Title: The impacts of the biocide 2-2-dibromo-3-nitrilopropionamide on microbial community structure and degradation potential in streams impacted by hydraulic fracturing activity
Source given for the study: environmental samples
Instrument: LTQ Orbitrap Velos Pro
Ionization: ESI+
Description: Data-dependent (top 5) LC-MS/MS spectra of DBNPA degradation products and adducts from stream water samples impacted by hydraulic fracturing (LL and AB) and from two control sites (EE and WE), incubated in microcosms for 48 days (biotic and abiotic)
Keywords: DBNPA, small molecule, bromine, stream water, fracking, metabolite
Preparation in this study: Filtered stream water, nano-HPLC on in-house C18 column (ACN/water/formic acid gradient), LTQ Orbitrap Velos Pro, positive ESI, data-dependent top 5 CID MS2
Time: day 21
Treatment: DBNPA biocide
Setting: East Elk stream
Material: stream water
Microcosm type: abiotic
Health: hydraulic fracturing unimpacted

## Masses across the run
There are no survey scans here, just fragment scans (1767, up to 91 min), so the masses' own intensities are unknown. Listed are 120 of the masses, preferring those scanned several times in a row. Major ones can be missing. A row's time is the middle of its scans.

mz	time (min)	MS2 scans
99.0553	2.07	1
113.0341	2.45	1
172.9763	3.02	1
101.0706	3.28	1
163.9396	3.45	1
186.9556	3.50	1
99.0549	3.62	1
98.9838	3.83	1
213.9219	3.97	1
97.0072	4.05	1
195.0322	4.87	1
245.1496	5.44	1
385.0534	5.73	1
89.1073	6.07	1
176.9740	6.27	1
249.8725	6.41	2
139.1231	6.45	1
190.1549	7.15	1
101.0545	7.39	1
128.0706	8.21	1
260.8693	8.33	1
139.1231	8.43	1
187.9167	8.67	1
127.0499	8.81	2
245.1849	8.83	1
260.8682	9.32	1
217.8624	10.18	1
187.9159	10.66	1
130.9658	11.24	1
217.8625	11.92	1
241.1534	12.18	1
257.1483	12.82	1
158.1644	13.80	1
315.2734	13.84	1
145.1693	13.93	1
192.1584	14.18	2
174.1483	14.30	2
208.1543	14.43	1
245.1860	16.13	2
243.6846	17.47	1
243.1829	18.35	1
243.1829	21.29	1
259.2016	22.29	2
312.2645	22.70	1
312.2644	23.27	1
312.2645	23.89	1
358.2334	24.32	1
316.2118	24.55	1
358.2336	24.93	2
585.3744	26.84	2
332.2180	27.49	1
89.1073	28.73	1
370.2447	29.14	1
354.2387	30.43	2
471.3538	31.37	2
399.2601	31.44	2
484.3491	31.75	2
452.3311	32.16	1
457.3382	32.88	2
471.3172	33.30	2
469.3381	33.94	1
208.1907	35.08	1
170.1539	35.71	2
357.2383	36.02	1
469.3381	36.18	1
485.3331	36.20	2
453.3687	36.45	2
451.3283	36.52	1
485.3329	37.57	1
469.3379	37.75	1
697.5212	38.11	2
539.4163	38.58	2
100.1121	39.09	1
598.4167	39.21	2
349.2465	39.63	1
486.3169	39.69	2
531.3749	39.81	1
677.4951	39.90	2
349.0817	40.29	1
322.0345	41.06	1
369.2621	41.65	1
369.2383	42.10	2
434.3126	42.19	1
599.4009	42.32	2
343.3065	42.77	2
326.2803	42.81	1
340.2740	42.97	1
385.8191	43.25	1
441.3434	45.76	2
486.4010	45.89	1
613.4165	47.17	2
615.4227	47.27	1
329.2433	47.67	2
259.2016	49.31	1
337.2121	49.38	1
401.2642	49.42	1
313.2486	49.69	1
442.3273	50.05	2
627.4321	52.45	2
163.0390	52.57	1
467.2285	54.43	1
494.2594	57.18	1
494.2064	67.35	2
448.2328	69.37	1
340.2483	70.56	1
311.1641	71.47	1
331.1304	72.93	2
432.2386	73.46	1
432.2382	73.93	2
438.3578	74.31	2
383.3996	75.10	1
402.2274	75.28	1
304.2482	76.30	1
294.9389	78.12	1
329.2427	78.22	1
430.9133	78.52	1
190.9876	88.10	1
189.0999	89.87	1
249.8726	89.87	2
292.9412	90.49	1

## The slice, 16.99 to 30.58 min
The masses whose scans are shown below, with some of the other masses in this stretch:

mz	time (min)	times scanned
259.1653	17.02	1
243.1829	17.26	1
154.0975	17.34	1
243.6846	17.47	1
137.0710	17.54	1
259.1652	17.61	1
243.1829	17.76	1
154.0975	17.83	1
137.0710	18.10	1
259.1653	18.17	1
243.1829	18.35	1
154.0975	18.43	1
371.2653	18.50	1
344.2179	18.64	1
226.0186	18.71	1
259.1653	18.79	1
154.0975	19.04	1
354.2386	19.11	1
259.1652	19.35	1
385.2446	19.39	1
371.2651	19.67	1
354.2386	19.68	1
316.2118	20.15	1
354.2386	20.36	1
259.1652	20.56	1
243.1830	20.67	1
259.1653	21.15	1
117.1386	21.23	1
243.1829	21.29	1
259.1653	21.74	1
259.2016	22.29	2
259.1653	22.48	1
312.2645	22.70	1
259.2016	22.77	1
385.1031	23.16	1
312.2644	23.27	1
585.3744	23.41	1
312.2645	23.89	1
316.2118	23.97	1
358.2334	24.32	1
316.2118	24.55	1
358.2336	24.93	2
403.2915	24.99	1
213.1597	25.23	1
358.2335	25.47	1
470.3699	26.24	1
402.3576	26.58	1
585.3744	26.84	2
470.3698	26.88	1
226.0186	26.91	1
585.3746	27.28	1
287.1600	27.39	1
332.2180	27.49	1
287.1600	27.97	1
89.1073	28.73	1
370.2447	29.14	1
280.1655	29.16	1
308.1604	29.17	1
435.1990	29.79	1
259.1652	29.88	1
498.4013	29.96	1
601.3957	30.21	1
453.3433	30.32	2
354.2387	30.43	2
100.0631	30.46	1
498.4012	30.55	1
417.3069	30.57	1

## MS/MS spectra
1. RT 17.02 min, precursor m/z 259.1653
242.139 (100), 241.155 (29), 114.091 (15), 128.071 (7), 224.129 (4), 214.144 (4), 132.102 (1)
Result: Ion C12H23N2O4+, likely [M+H]+ of C12H22N2O4; structure open.
Peaks:
  242.139: C12H20NO4+ (NH3 lost)
  241.155: C12H21N2O3+ (H2O lost)
  128.071: C6H10NO2+ (C6H13NO2 lost)
  114.091: C6H12NO+ (C6H11NO3 lost)
Structure candidates for C12H22N2O4 [M+H]+, most likely first:
  NC(=O)CCCCC(=O)NCCCCCC(=O)O (in silico): 12%
  other: 88%

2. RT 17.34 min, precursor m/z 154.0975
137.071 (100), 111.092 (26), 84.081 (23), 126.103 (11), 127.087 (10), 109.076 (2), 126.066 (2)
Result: Ion formula C7H12N3O+; adduct and structure open.
Peaks:
  137.071: C7H9N2O+ (NH3 lost)
  127.087: C6H11N2O+ (HCN lost)
  126.103: C6H12N3+ (CO lost)
  111.092: C6H11N2+ (HNCO lost)
  84.081: C5H10N+ (C2H2N2O lost)

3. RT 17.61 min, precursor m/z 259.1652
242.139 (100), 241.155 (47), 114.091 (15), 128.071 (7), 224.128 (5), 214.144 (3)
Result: Ion C12H23N2O4+, likely [M+H]+ of C12H22N2O4; structure open.
Peaks:
  242.139: C12H20NO4+ (NH3 lost)
  241.155: C12H21N2O3+ (H2O lost)
  224.128: C12H18NO3+ (H2O + NH3 lost)
  128.071: C6H10NO2+ (C6H13NO2 lost)
  114.091: C6H12NO+ (C6H11NO3 lost)
Structure candidates for C12H22N2O4 [M+H]+, most likely first:
  NC(=O)CCCCC(=O)NCCCCCC(=O)O (in silico): 12%
  other: 88%

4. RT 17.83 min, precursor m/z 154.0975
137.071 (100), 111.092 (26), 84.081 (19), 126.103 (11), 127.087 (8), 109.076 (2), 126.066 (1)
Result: Ion formula C7H12N3O+; adduct and structure open.
Peaks:
  137.071: C7H9N2O+ (NH3 lost)
  127.087: C6H11N2O+ (HCN lost)
  126.103: C6H12N3+ (CO lost)
  111.092: C6H11N2+ (HNCO lost)
  84.081: C5H10N+ (C2H2N2O lost)

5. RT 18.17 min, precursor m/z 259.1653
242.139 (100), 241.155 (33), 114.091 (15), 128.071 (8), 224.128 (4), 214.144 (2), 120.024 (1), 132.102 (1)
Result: Ion C12H23N2O4+, likely [M+H]+ of C12H22N2O4; structure open.
Peaks:
  242.139: C12H20NO4+ (NH3 lost)
  241.155: C12H21N2O3+ (H2O lost)
  128.071: C6H10NO2+ (C6H13NO2 lost)
  114.091: C6H12NO+ (C6H11NO3 lost)
Structure candidates for C12H22N2O4 [M+H]+, most likely first:
  NC(=O)CCCCC(=O)NCCCCCC(=O)O (in silico): 12%
  other: 88%

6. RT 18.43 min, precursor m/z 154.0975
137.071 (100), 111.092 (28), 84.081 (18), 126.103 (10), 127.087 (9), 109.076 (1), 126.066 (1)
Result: Ion formula C7H12N3O+; adduct and structure open.
Peaks:
  137.071: C7H9N2O+ (NH3 lost)
  127.087: C6H11N2O+ (HCN lost)
  126.103: C6H12N3+ (CO lost)
  111.092: C6H11N2+ (HNCO lost)
  84.081: C5H10N+ (C2H2N2O lost)

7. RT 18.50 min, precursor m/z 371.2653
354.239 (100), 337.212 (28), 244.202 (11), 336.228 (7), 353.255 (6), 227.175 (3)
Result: Tentatively N'-[6-[(6-amino-6-oxohexanoyl)amino]hexyl]hexanediamide, NC(=O)CCCCC(=O)NCCCCCCNC(=O)CCCCC(N)=O or a related isomer (C18H34N4O4, [M+H]+).
Peaks:
  354.239: C18H32N3O4+ (NH3 lost)
  353.255: C18H33N4O3+ (H2O lost)
  336.228: C18H30N3O3+ (H2O + NH3 lost)
  244.202: C12H26N3O2+ (C6H9NO2 lost)
Structure candidates for C18H34N4O4 [M+H]+, most likely first:
  N'-[6-[(6-amino-6-oxohexanoyl)amino]hexyl]hexanediamide, NC(=O)CCCCC(=O)NCCCCCCNC(=O)CCCCC(N)=O: 23%
  other: 77%

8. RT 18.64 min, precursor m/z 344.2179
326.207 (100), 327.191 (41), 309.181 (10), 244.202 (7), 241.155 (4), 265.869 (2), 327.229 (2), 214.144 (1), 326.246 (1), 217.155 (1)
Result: Ion C16H30N3O5+, likely [M+H]+ of C16H29N3O5; structure open.
Peaks:
  327.191: C16H27N2O5+ (NH3 lost)
  326.207: C16H28N3O4+ (H2O lost)
  309.181: C16H25N2O4+ (H2O + NH3 lost)
  244.202: C12H26N3O2+ (C4H4O3 lost)
  241.155: C12H21N2O3+ (C4H9NO2 lost)

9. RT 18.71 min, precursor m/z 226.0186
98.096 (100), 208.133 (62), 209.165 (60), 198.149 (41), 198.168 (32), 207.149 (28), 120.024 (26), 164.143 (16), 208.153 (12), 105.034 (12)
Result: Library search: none. No confident formula.

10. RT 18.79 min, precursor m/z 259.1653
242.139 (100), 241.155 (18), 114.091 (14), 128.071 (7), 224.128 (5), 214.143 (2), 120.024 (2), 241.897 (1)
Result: Ion C12H23N2O4+, likely [M+H]+ of C12H22N2O4; structure open.
Peaks:
  242.139: C12H20NO4+ (NH3 lost)
  241.155: C12H21N2O3+ (H2O lost)
  224.128: C12H18NO3+ (H2O + NH3 lost)
  128.071: C6H10NO2+ (C6H13NO2 lost)
  114.091: C6H12NO+ (C6H11NO3 lost)
Structure candidates for C12H22N2O4 [M+H]+, most likely first:
  NC(=O)CCCCC(=O)NCCCCCC(=O)O (in silico): 12%
  other: 88%

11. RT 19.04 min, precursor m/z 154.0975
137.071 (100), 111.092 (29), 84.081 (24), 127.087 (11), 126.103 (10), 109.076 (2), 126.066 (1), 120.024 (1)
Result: Ion formula C7H12N3O+; adduct and structure open.
Peaks:
  137.071: C7H9N2O+ (NH3 lost)
  127.087: C6H11N2O+ (HCN lost)
  126.103: C6H12N3+ (CO lost)
  111.092: C6H11N2+ (HNCO lost)
  84.081: C5H10N+ (C2H2N2O lost)

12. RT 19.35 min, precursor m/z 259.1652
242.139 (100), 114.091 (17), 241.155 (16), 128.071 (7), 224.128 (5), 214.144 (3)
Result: Ion C12H23N2O4+, likely [M+H]+ of C12H22N2O4; structure open.
Peaks:
  242.139: C12H20NO4+ (NH3 lost)
  241.155: C12H21N2O3+ (H2O lost)
  224.128: C12H18NO3+ (H2O + NH3 lost)
  128.071: C6H10NO2+ (C6H13NO2 lost)
  114.091: C6H12NO+ (C6H11NO3 lost)
Structure candidates for C12H22N2O4 [M+H]+, most likely first:
  NC(=O)CCCCC(=O)NCCCCCC(=O)O (in silico): 12%
  other: 88%

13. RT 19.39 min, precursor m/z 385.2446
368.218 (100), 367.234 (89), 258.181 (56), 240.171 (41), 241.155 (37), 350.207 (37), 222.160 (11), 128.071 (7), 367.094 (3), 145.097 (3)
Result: Ion C18H33N4O5+, likely [M+H]+ of C18H32N4O5; structure open.
Peaks:
  368.218: C18H30N3O5+ (NH3 lost)
  367.234: C18H31N4O4+ (H2O lost)
  350.207: C18H28N3O4+ (H2O + NH3 lost)
  258.181: C12H24N3O3+ (C6H9NO2 lost)
  241.155: C12H21N2O3+ (C6H12N2O2 lost)
  240.171: C12H22N3O2+ (C6H11NO3 lost)
  222.160: C12H20N3O+ (C6H13NO4 lost)
  128.071: C6H10NO2+

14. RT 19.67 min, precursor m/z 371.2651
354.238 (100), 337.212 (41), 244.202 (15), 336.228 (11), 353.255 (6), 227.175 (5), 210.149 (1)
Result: Tentatively N'-[6-[(6-amino-6-oxohexanoyl)amino]hexyl]hexanediamide, NC(=O)CCCCC(=O)NCCCCCCNC(=O)CCCCC(N)=O or a related isomer (C18H34N4O4, [M+H]+).
Peaks:
  354.238: C18H32N3O4+ (NH3 lost)
  353.255: C18H33N4O3+ (H2O lost)
  336.228: C18H30N3O3+ (H2O + NH3 lost)
  244.202: C12H26N3O2+ (C6H9NO2 lost)
  227.175: C12H23N2O2+ (C6H12N2O2 lost)
Structure candidates for C18H34N4O4 [M+H]+, most likely first:
  N'-[6-[(6-amino-6-oxohexanoyl)amino]hexyl]hexanediamide, NC(=O)CCCCC(=O)NCCCCCCNC(=O)CCCCC(N)=O: 23%
  other: 77%

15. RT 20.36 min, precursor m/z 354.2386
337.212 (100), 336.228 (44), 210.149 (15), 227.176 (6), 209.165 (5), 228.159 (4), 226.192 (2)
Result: Ion formula C18H32N3O4+; adduct and structure open.
Peaks:
  337.212: C18H29N2O4+ (NH3 lost)
  336.228: C18H30N3O3+ (H2O lost)
  228.159: C12H22NO3+ (C6H10N2O lost)
  227.176: C12H23N2O2+ (C6H9NO2 lost)
  210.149: C12H20NO2+ (C6H12N2O2 lost)
  209.165: C12H21N2O+ (C6H11NO3 lost)

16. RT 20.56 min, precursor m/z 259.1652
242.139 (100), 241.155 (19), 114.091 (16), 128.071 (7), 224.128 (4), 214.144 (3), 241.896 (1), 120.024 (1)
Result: Ion C12H23N2O4+, likely [M+H]+ of C12H22N2O4; structure open.
Peaks:
  242.139: C12H20NO4+ (NH3 lost)
  241.155: C12H21N2O3+ (H2O lost)
  224.128: C12H18NO3+ (H2O + NH3 lost)
  128.071: C6H10NO2+ (C6H13NO2 lost)
  114.091: C6H12NO+ (C6H11NO3 lost)
Structure candidates for C12H22N2O4 [M+H]+, most likely first:
  NC(=O)CCCCC(=O)NCCCCCC(=O)O (in silico): 12%
  other: 88%

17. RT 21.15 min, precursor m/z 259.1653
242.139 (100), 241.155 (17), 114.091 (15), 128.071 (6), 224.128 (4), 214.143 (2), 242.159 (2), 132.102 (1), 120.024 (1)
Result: Ion C12H23N2O4+, likely [M+H]+ of C12H22N2O4; structure open.
Peaks:
  242.139: C12H20NO4+ (NH3 lost)
  241.155: C12H21N2O3+ (H2O lost)
  224.128: C12H18NO3+ (H2O + NH3 lost)
  128.071: C6H10NO2+ (C6H13NO2 lost)
  114.091: C6H12NO+ (C6H11NO3 lost)
Structure candidates for C12H22N2O4 [M+H]+, most likely first:
  NC(=O)CCCCC(=O)NCCCCCC(=O)O (in silico): 12%
  other: 88%

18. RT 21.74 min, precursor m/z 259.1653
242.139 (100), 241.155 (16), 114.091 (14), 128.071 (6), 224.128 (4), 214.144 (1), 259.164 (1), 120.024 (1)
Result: Ion C12H23N2O4+, likely [M+H]+ of C12H22N2O4; structure open.
Peaks:
  259.164: C12H23N2O4+ (precursor)
  242.139: C12H20NO4+ (NH3 lost)
  241.155: C12H21N2O3+ (H2O lost)
  128.071: C6H10NO2+ (C6H13NO2 lost)
  114.091: C6H12NO+ (C6H11NO3 lost)
Structure candidates for C12H22N2O4 [M+H]+, most likely first:
  NC(=O)CCCCC(=O)NCCCCCC(=O)O (in silico): 12%
  other: 88%

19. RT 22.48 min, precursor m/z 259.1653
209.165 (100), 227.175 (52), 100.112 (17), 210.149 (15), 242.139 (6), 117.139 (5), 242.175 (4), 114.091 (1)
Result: Ion C12H23N2O4+, likely [M+H]+ of C12H22N2O4; structure open.

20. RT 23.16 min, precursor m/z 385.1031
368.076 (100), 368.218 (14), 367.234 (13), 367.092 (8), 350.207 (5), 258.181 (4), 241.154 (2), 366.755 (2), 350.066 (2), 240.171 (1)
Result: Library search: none. Ranked ion formulas (unconfirmed): C19H17N2O7+ 0.81. If C19H17N2O7+: fragments: 368.076 C19H14NO7+, 367.092 C19H15N2O6+. Mass differences fit NH3 to 368.076.

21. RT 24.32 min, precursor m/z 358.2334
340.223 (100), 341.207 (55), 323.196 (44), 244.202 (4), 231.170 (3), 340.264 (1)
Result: Ion C17H32N3O5+, likely [M+H]+ of C17H31N3O5; structure open.
Peaks:
  341.207: C17H29N2O5+ (NH3 lost)
  340.223: C17H30N3O4+ (H2O lost)
  323.196: C17H27N2O4+ (H2O + NH3 lost)
  244.202: C12H26N3O2+ (C5H6O3 lost)

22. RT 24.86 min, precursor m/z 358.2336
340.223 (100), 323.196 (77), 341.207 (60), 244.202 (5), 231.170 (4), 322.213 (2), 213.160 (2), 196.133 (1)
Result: Ion C17H32N3O5+, likely [M+H]+ of C17H31N3O5; structure open.
Peaks:
  341.207: C17H29N2O5+ (NH3 lost)
  340.223: C17H30N3O4+ (H2O lost)
  323.196: C17H27N2O4+ (H2O + NH3 lost)
  244.202: C12H26N3O2+ (C5H6O3 lost)
  231.170: C11H23N2O3+ (C6H9NO2 lost)

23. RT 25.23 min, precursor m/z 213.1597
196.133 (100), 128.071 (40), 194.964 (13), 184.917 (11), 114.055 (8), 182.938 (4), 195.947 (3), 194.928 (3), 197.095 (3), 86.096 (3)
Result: Tentative composition C11H21N2O2+. May be an in-source fragment.
Peaks:
  196.133: C11H18NO2+ (NH3 lost)
  128.071: C6H10NO2+ (C5H11N lost)
  114.055: C5H8NO2+ (C6H13N lost)

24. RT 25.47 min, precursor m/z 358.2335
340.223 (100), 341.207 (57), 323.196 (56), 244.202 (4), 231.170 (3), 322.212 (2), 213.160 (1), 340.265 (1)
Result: Ion C17H32N3O5+, likely [M+H]+ of C17H31N3O5; structure open.
Peaks:
  341.207: C17H29N2O5+ (NH3 lost)
  340.223: C17H30N3O4+ (H2O lost)
  323.196: C17H27N2O4+ (H2O + NH3 lost)
  244.202: C12H26N3O2+ (C5H6O3 lost)

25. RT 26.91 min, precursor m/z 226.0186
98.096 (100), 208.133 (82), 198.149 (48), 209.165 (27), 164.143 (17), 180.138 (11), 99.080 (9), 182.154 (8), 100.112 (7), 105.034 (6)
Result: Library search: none. No confident formula.

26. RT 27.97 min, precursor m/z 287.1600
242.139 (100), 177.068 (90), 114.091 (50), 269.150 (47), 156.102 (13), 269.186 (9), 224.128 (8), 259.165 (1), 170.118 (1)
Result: Tentative composition C13H23N2O5+.
Peaks:
  269.150: C13H21N2O4+ (H2O lost)
  242.139: C12H20NO4+ (CH3NO lost)
  224.128: C12H18NO3+ (CH5NO2 lost)
  156.102: C8H14NO2+ (C5H9NO3 lost)
  114.091: C6H12NO+ (C7H11NO4 lost)

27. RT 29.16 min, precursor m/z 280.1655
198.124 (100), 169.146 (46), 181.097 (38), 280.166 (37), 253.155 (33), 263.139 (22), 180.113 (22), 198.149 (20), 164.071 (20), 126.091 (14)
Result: Ion formula C14H22N3O3+; adduct and structure open.
Peaks:
  280.166: C14H22N3O3+ (precursor)
  263.139: C14H19N2O3+ (NH3 lost)
  253.155: C13H21N2O3+ (HCN lost)
  198.149: C11H20NO2+ (C3H2N2O lost)
  198.124: C9H16N3O2+ (C5H6O lost)
  181.097: C9H13N2O2+ (C5H9NO lost)
  180.113: C9H14N3O+ (C5H8O2 lost)
  164.071: C9H10NO2+ (C5H12N2O lost)
  126.091: C7H12NO+ (C7H10N2O2 lost)

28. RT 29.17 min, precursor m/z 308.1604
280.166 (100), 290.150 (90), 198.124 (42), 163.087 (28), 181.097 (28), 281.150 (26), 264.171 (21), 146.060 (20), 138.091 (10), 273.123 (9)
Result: Ion formula C15H22N3O4+; adduct and structure open.
Peaks:
  290.150: C15H20N3O3+ (H2O lost)
  281.150: C14H21N2O4+ (HCN lost)
  280.166: C14H22N3O3+ (CO lost)
  273.123: C15H17N2O3+ (H2O + NH3 lost)
  264.171: C14H22N3O2+ (CO2 lost)
  198.124: C9H16N3O2+ (C6H6O2 lost)
  181.097: C9H13N2O2+ (C6H9NO2 lost)
  163.087: C9H11N2O+ (C6H11NO3 lost)
  146.060: C9H8NO+ (C6H14N2O3 lost)
  138.091: C8H12NO+ (C7H10N2O3 lost)

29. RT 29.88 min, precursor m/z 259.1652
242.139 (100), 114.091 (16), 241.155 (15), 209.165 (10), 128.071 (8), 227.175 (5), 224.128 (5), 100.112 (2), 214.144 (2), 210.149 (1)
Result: Ion C12H23N2O4+, likely [M+H]+ of C12H22N2O4; structure open.
Peaks:
  242.139: C12H20NO4+ (NH3 lost)
  241.155: C12H21N2O3+ (H2O lost)
  224.128: C12H18NO3+ (H2O + NH3 lost)
  128.071: C6H10NO2+ (C6H13NO2 lost)
  114.091: C6H12NO+ (C6H11NO3 lost)
Structure candidates for C12H22N2O4 [M+H]+, most likely first:
  NC(=O)CCCCC(=O)NCCCCCC(=O)O (in silico): 12%
  other: 88%

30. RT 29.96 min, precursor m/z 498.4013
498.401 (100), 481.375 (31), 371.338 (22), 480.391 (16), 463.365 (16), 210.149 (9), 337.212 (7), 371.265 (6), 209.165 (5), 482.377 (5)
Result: Ion C26H52N5O4+, likely [M+H]+ of C26H51N5O4; structure open.
Peaks:
  498.401: C26H52N5O4+ (precursor)
  481.375: C26H49N4O4+ (NH3 lost)
  480.391: C26H50N5O3+ (H2O lost)
  463.365: C26H47N4O3+ (H2O + NH3 lost)
  371.338: C20H43N4O2+ (C6H9NO2 lost)
  371.265: C18H35N4O4+ (C8H17N lost)
  210.149: C12H20NO2+
  209.165: C12H21N2O+

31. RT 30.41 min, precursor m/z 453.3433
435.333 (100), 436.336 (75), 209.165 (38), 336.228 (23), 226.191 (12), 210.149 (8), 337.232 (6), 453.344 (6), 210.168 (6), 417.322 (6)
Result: Ion formula C24H45N4O4+; adduct and structure open. Likely class: Lactams.
Peaks:
  453.344: C24H45N4O4+ (precursor)
  435.333: C24H43N4O3+ (H2O lost)
  417.322: C24H41N4O2+ (2 H2O lost)
  336.228: C18H30N3O3+ (C6H15NO lost)
  226.191: C12H24N3O+
  210.149: C12H20NO2+
  209.165: C12H21N2O+

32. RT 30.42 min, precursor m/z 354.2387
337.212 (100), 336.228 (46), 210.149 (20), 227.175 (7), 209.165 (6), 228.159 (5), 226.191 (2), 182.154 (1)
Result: Ion formula C18H32N3O4+; adduct and structure open.
Peaks:
  337.212: C18H29N2O4+ (NH3 lost)
  336.228: C18H30N3O3+ (H2O lost)
  228.159: C12H22NO3+ (C6H10N2O lost)
  227.175: C12H23N2O2+ (C6H9NO2 lost)
  210.149: C12H20NO2+ (C6H12N2O2 lost)
  209.165: C12H21N2O+ (C6H11NO3 lost)

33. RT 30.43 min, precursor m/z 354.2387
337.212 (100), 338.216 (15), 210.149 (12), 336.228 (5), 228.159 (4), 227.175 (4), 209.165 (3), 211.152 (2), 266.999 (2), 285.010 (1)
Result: Ion C18H32N3O4+, likely [M+H]+ of C18H31N3O4; structure open.
Peaks:
  337.212: C18H29N2O4+ (NH3 lost)
  336.228: C18H30N3O3+ (H2O lost)
  228.159: C12H22NO3+ (C6H10N2O lost)
  210.149: C12H20NO2+ (C6H12N2O2 lost)

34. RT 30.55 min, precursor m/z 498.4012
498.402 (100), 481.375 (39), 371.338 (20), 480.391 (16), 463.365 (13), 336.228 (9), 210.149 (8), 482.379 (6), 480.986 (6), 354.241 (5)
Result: Ion C26H52N5O4+, likely [M+H]+ of C26H51N5O4; structure open.
Peaks:
  498.402: C26H52N5O4+ (precursor)
  481.375: C26H49N4O4+ (NH3 lost)
  480.391: C26H50N5O3+ (H2O lost)
  463.365: C26H47N4O3+ (H2O + NH3 lost)
  371.338: C20H43N4O2+ (C6H9NO2 lost)
  354.241: C18H32N3O4+ (C8H20N2 lost)
  336.228: C20H32O4+•
  210.149: C12H20NO2+

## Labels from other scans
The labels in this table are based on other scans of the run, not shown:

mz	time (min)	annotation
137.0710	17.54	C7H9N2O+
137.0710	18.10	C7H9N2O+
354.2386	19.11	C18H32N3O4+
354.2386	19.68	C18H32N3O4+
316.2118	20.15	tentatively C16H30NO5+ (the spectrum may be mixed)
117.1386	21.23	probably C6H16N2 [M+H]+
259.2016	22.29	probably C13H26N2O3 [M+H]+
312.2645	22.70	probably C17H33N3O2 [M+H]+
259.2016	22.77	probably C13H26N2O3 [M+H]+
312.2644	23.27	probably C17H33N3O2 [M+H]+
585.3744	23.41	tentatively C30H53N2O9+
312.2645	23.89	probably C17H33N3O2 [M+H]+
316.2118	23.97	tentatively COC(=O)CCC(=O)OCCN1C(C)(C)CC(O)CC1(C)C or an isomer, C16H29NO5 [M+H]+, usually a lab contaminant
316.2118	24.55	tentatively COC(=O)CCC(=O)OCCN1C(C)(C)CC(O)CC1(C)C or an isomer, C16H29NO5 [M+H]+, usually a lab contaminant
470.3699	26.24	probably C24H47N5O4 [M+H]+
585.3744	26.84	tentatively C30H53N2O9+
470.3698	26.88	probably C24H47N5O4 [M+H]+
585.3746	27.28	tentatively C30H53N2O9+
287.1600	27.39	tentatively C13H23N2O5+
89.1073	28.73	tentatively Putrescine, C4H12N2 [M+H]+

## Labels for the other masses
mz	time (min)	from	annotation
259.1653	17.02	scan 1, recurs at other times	probably C12H22N2O4 [M+H]+ (perhaps background, or a peak's tail)
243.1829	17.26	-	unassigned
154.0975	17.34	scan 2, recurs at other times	C7H12N3O+ (perhaps background, or a peak's tail)
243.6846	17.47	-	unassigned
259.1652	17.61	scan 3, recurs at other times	probably C12H22N2O4 [M+H]+ (perhaps background, or a peak's tail)
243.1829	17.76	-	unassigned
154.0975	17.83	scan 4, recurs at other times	C7H12N3O+ (perhaps background, or a peak's tail)
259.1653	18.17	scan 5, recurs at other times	probably C12H22N2O4 [M+H]+ (perhaps background, or a peak's tail)
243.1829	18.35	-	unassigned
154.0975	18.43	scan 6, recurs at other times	C7H12N3O+ (perhaps background, or a peak's tail)
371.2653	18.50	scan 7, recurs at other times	tentatively N'-[6-[(6-amino-6-oxohexanoyl)amino]hexyl]hexanediamide or an isomer, C18H34N4O4 [M+H]+, usually a lab contaminant (perhaps background, or a peak's tail)
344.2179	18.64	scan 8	probably C16H29N3O5 [M+H]+
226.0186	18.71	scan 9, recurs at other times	unassigned (perhaps background, or a peak's tail)
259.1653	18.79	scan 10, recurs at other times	probably C12H22N2O4 [M+H]+ (perhaps background, or a peak's tail)
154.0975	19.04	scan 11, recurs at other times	C7H12N3O+ (perhaps background, or a peak's tail)
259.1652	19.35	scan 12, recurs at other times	probably C12H22N2O4 [M+H]+ (perhaps background, or a peak's tail)
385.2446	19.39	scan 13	probably C18H32N4O5 [M+H]+
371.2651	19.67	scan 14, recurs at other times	tentatively N'-[6-[(6-amino-6-oxohexanoyl)amino]hexyl]hexanediamide or an isomer, C18H34N4O4 [M+H]+, usually a lab contaminant (perhaps background, or a peak's tail)
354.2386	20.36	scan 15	C18H32N3O4+
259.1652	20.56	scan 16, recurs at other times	probably C12H22N2O4 [M+H]+ (perhaps background, or a peak's tail)
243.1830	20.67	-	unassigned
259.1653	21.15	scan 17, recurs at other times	probably C12H22N2O4 [M+H]+ (perhaps background, or a peak's tail)
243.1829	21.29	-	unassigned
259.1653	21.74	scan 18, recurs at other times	probably C12H22N2O4 [M+H]+ (perhaps background, or a peak's tail)
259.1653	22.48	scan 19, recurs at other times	probably C12H22N2O4 [M+H]+ (perhaps background, or a peak's tail)
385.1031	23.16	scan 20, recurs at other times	unassigned (perhaps background, or a peak's tail)
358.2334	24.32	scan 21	probably C17H31N3O5 [M+H]+
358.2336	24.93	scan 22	probably C17H31N3O5 [M+H]+
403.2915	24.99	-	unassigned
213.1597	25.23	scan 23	tentatively C11H21N2O2+
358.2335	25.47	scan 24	probably C17H31N3O5 [M+H]+
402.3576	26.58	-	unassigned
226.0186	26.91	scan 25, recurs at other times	unassigned (perhaps background, or a peak's tail)
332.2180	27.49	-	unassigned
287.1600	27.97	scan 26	tentatively C13H23N2O5+
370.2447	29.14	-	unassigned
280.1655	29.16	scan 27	C14H22N3O3+
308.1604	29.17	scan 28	C15H22N3O4+
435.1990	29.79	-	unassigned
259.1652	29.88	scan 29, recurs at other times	probably C12H22N2O4 [M+H]+ (perhaps background, or a peak's tail)
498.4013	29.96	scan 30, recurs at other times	probably C26H51N5O4 [M+H]+ (perhaps background, or a peak's tail)
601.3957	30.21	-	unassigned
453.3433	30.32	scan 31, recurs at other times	C24H45N4O4+ (perhaps background, or a peak's tail)
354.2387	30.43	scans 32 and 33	probably C18H31N3O4 [M+H]+
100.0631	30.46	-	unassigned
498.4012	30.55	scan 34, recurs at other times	probably C26H51N5O4 [M+H]+ (perhaps background, or a peak's tail)
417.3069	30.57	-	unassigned